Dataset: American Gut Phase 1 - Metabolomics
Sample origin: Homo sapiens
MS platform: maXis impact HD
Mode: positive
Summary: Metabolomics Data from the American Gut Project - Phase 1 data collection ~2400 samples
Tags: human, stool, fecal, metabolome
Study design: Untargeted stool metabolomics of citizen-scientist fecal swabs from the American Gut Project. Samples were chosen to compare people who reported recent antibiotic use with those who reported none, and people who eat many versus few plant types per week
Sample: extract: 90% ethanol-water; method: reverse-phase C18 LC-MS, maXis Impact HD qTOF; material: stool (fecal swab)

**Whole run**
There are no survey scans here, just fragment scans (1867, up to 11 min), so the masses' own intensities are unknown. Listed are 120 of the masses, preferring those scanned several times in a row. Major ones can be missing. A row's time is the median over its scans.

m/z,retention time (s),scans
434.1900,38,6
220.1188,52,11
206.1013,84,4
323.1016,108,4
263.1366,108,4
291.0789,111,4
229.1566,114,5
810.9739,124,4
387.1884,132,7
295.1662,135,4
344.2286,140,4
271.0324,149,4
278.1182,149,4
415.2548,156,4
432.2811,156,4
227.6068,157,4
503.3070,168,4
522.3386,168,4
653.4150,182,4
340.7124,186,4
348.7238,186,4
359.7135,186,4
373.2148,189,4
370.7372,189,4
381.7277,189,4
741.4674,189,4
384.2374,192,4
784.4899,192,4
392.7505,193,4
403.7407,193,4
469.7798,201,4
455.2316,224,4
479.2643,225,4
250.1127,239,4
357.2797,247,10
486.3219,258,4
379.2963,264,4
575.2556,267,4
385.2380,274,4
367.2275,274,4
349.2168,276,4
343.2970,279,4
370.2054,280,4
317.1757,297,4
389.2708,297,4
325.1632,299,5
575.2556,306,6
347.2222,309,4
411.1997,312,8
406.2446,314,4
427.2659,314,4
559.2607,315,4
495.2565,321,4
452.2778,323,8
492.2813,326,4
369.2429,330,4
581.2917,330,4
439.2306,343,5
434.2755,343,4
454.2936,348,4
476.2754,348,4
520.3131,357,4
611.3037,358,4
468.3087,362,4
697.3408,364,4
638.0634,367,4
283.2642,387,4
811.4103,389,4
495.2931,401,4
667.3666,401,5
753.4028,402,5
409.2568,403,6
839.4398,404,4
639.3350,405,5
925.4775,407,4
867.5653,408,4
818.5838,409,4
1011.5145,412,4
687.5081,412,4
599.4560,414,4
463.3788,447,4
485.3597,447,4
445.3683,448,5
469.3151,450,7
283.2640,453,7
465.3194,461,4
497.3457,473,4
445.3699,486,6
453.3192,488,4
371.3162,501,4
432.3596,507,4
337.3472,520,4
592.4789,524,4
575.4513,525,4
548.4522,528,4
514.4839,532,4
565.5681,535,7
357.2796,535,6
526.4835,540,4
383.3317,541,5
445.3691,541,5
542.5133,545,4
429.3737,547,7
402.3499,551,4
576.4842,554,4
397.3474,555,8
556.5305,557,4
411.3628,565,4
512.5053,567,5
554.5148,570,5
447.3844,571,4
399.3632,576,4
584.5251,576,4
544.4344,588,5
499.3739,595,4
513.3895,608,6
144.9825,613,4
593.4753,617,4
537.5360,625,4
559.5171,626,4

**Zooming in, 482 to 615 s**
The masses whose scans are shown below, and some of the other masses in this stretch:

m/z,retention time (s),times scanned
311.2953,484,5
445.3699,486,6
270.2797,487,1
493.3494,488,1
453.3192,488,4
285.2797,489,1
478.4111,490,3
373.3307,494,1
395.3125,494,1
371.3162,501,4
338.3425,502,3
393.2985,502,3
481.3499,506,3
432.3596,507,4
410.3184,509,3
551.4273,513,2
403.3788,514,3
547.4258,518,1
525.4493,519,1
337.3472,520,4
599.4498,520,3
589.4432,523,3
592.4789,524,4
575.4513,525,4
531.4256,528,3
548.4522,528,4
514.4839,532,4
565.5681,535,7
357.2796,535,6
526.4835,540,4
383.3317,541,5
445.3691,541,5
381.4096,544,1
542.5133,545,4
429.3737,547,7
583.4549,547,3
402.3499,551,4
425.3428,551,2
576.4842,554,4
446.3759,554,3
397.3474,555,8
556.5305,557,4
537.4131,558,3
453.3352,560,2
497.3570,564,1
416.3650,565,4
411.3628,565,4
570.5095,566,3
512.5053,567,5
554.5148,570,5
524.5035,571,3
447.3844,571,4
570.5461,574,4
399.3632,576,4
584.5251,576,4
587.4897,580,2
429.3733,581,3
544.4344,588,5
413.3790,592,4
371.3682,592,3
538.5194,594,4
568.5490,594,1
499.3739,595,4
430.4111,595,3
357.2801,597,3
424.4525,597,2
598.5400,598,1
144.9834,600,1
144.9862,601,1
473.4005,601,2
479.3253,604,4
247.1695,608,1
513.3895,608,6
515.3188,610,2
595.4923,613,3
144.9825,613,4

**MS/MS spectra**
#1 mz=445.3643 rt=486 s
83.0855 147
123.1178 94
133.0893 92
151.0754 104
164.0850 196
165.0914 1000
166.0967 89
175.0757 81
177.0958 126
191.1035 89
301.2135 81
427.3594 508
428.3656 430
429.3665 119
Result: Tentative composition C29H49O3+. A better scan would help confirm this.
Annotated peaks: 428.3656 C29H48O2+• | 175.0757 C11H11O2+ | 165.0914 C10H13O2+ | 151.0754 C9H11O2+ | 83.0855 C6H11+

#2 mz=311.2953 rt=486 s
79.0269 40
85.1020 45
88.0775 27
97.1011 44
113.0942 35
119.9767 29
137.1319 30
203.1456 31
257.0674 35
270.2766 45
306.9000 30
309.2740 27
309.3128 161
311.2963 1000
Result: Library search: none. No confident formula. Fragments with one fitting formula: 137.1319 C10H17+, 97.1011 C7H13+, 85.1020 C6H13+.

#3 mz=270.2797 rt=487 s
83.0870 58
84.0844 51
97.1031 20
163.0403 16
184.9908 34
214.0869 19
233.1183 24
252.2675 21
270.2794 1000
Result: Tentative composition C17H36NO+.

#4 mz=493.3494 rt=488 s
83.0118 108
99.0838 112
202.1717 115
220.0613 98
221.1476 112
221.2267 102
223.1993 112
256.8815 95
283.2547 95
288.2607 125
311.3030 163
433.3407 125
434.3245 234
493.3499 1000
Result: Tentative composition C27H50NaO6+. A better scan would help confirm this.

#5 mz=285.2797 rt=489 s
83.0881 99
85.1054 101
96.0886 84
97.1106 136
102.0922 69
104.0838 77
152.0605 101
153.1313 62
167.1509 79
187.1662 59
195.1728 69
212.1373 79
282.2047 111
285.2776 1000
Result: Composition C18H37O2+; not identified further. A better scan would help confirm this.

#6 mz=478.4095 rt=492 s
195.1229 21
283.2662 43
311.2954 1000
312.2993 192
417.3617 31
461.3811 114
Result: Composition C26H56NO6+; not identified further. Much of the strong signal is not assigned to this ion.

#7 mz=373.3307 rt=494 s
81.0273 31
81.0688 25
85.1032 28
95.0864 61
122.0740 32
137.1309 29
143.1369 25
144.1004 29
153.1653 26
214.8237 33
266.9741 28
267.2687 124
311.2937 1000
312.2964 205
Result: Tentative composition C22H45O4+. A better scan would help confirm this.
Annotated peaks: 311.2937 C20H39O2+ (C2H6O2 lost) | 267.2687 C18H35O+
Ranked candidates for C22H44O4 [M+H]+: 2-(2-hydroxyethoxy)ethyl octadecanoate, CCCCCCCCCCCCCCCCCC(=O)OCCOCCO, p=31% | 2-(2-hydroxyethoxy)ethyl 16-methylheptadecanoate, CC(C)CCCCCCCCCCCCCCC(=O)OCCOCCO, p=11% | 2-(2-hydroxyethoxy)ethyl 2-octyldecanoate, CCCCCCCCC(CCCCCCCC)C(=O)OCCOCCO, p=3% | not listed, p=55%

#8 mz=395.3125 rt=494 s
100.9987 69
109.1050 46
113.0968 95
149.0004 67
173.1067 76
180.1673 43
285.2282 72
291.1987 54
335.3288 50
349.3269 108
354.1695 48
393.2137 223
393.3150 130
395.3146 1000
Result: Tentative composition C22H44NaO4+. Another ion of the same compound would help confirm this.

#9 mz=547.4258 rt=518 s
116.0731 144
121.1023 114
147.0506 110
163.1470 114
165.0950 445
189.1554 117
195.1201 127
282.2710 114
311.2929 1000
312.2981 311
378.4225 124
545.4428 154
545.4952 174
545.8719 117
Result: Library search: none. No confident formula. Fragments with one fitting formula: 163.1470 C12H19+.

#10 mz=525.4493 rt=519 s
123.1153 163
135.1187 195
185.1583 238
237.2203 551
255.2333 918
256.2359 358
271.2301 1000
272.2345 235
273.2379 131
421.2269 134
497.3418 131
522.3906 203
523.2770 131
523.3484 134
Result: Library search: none. No confident formula.

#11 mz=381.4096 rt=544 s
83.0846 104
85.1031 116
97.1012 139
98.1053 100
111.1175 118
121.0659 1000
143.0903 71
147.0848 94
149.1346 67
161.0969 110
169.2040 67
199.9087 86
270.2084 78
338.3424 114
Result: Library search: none. No confident formula. Fragments with one fitting formula: 111.1175 C8H15+, 97.1012 C7H13+, 83.0846 C6H11+.

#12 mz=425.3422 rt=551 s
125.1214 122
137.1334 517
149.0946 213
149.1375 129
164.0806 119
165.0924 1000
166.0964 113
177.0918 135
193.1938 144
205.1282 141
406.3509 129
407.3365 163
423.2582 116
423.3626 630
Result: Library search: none. No confident formula.

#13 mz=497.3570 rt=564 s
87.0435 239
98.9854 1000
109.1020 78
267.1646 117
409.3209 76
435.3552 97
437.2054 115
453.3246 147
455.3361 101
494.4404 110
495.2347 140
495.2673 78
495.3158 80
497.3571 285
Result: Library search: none. No confident formula. Fragments with one fitting formula: 87.0435 C4H7O2+.

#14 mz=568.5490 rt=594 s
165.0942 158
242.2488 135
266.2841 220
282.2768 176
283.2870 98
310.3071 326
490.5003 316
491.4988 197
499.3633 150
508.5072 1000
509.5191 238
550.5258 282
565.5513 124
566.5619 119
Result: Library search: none. No confident formula. Precursor loses C6H6 to 490.5003.

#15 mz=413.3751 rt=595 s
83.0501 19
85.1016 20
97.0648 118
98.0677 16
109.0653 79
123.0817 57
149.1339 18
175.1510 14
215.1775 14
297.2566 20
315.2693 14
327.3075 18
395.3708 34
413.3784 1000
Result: Ion C29H49O+, likely [M+H]+ of C29H48O; structure open. A better scan would help confirm this.
Annotated peaks: 413.3784 C29H49O+ precursor | 315.2693 C22H35O+ (C7H14 lost) | 297.2566 C22H33+ | 109.0653 C7H9O+ | 97.0648 C6H9O+ | 85.1016 C6H13+
Ranked candidates for C29H48O [M+H]+: CC(C)CCCC(C)C1CCC2C3C(CCC12C)C1(C)CCC(=O)C=C1CC3(C)C, p=8% | CCC1CC2=CC(=O)CCC2(C)C2CCC3(C)C(C(C)CCCC(C)C)CCC3C12, p=7% | CC(C)C(C)CCC(C)C1CCC2C3C(C)CC4=CC(=O)CCC4(C)C3CCC12C, p=4% | not listed, p=81%

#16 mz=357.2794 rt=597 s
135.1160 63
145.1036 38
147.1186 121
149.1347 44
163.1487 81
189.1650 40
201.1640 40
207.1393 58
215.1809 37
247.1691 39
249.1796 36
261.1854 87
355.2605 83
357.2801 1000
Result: Composition C24H37O2+; not identified further.

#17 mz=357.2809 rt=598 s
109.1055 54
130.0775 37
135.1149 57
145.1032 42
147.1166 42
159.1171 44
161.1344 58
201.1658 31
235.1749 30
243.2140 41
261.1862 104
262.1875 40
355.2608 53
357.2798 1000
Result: Tentative composition C24H37O2+. A better scan would help confirm this.

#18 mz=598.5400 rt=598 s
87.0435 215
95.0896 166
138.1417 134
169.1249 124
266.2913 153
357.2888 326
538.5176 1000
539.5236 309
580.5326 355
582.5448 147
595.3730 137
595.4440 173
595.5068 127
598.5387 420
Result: Tentative composition C36H72NO5+.

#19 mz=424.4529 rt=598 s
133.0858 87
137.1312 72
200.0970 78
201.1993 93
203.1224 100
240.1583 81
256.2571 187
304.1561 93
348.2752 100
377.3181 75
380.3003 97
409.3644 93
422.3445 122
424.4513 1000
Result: Tentative composition C28H58NO+. A better scan would help confirm this.

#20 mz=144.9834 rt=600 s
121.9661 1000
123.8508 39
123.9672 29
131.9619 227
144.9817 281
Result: Tentative composition C5H2N2NaS+. A better scan would help confirm this. Much of the strong signal is not assigned to this ion.

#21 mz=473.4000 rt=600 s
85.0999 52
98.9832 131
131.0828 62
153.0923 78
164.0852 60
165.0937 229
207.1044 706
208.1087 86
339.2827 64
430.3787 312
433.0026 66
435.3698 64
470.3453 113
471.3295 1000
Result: Composition C31H53O3+; not identified further. A better scan would help confirm this. Much of the strong signal is not assigned to this ion.

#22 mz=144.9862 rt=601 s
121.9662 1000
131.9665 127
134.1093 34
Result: Reads as inorganic or metal-containing ion.

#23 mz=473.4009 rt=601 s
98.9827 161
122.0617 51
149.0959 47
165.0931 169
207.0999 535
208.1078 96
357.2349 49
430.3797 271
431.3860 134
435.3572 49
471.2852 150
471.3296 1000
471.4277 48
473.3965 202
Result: Composition C31H53O3+; not identified further. A better scan would help confirm this.

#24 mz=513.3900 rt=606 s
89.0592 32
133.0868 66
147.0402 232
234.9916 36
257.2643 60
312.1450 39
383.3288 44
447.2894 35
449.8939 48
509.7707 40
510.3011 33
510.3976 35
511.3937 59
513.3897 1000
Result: Tentative composition C33H53O4+. A better scan would help confirm this.

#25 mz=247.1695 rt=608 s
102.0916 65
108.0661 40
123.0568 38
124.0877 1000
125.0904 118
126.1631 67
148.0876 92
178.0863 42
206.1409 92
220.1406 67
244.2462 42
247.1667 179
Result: Tentative composition C16H23O2+. A better scan would help confirm this.

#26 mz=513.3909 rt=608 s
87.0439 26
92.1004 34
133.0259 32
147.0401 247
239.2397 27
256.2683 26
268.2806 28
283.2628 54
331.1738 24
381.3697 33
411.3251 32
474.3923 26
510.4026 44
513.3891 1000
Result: Tentative composition C33H53O4+. A better scan would help confirm this.

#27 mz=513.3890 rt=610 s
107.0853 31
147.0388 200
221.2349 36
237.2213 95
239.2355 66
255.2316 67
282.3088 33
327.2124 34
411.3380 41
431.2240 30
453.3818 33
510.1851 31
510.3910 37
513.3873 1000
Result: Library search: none. No confident formula. Fragments with one fitting formula: 107.0853 C8H11+.

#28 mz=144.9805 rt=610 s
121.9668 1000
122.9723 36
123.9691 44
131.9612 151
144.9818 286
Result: Reads as inorganic or metal-containing ion.

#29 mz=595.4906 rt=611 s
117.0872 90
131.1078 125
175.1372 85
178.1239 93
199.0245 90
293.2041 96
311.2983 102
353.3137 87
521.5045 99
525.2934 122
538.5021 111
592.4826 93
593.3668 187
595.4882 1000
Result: Tentative composition C36H67O6+. A better scan would help confirm this.

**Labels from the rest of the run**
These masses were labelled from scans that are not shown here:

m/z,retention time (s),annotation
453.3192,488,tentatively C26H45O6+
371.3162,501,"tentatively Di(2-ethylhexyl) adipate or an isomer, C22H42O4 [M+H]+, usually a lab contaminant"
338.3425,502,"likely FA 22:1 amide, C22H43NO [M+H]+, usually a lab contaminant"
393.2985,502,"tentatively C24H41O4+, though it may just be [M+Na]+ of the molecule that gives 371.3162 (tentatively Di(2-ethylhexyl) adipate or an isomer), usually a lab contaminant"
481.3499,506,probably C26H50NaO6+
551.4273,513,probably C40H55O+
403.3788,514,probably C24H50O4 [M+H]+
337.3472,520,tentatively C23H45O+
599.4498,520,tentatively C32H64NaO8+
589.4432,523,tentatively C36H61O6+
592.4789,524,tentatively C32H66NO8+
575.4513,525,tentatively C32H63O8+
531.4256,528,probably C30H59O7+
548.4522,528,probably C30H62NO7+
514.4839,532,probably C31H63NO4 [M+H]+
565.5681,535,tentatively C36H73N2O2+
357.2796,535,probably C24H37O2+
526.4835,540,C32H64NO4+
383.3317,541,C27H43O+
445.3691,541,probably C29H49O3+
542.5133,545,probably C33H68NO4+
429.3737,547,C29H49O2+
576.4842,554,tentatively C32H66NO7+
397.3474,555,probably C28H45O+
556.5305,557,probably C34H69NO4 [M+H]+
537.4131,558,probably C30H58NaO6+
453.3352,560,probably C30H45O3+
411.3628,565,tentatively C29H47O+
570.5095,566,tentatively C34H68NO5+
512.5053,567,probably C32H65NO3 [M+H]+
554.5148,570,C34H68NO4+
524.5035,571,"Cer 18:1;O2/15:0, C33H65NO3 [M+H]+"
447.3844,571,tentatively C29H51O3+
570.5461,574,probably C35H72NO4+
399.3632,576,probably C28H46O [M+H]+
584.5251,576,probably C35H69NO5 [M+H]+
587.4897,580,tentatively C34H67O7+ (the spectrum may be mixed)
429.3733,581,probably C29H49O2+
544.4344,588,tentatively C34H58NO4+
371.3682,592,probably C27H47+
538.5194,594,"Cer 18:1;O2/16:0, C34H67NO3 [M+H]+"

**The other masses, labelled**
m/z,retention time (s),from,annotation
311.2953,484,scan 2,unknown
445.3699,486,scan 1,tentatively C29H49O3+
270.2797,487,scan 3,tentatively C17H36NO+
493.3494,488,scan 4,tentatively C27H50NaO6+
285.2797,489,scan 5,probably C18H37O2+
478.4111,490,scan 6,probably C26H56NO6+ (the spectrum may be mixed)
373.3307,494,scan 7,tentatively C22H45O4+
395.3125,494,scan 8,tentatively C22H44NaO4+
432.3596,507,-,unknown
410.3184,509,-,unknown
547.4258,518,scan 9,unknown
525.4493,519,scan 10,unknown
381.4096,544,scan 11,unknown
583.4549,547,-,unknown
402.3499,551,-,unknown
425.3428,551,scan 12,unknown
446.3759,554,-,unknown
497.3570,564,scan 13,unknown
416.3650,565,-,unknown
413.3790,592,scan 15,probably C29H48O [M+H]+
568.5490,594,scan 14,unknown
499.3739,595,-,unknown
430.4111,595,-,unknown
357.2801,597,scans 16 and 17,probably C24H37O2+
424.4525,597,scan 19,tentatively C28H58NO+
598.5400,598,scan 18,tentatively C36H72NO5+
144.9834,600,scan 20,tentatively C5H2N2NaS+ (the spectrum may be mixed)
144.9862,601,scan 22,probably an inorganic or metal-containing ion
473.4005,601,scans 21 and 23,probably C31H53O3+ (the spectrum may be mixed)
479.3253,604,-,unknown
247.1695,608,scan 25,tentatively C16H23O2+
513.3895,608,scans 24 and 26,tentatively C33H53O4+
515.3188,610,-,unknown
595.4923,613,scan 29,tentatively C36H67O6+
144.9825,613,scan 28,probably an inorganic or metal-containing ion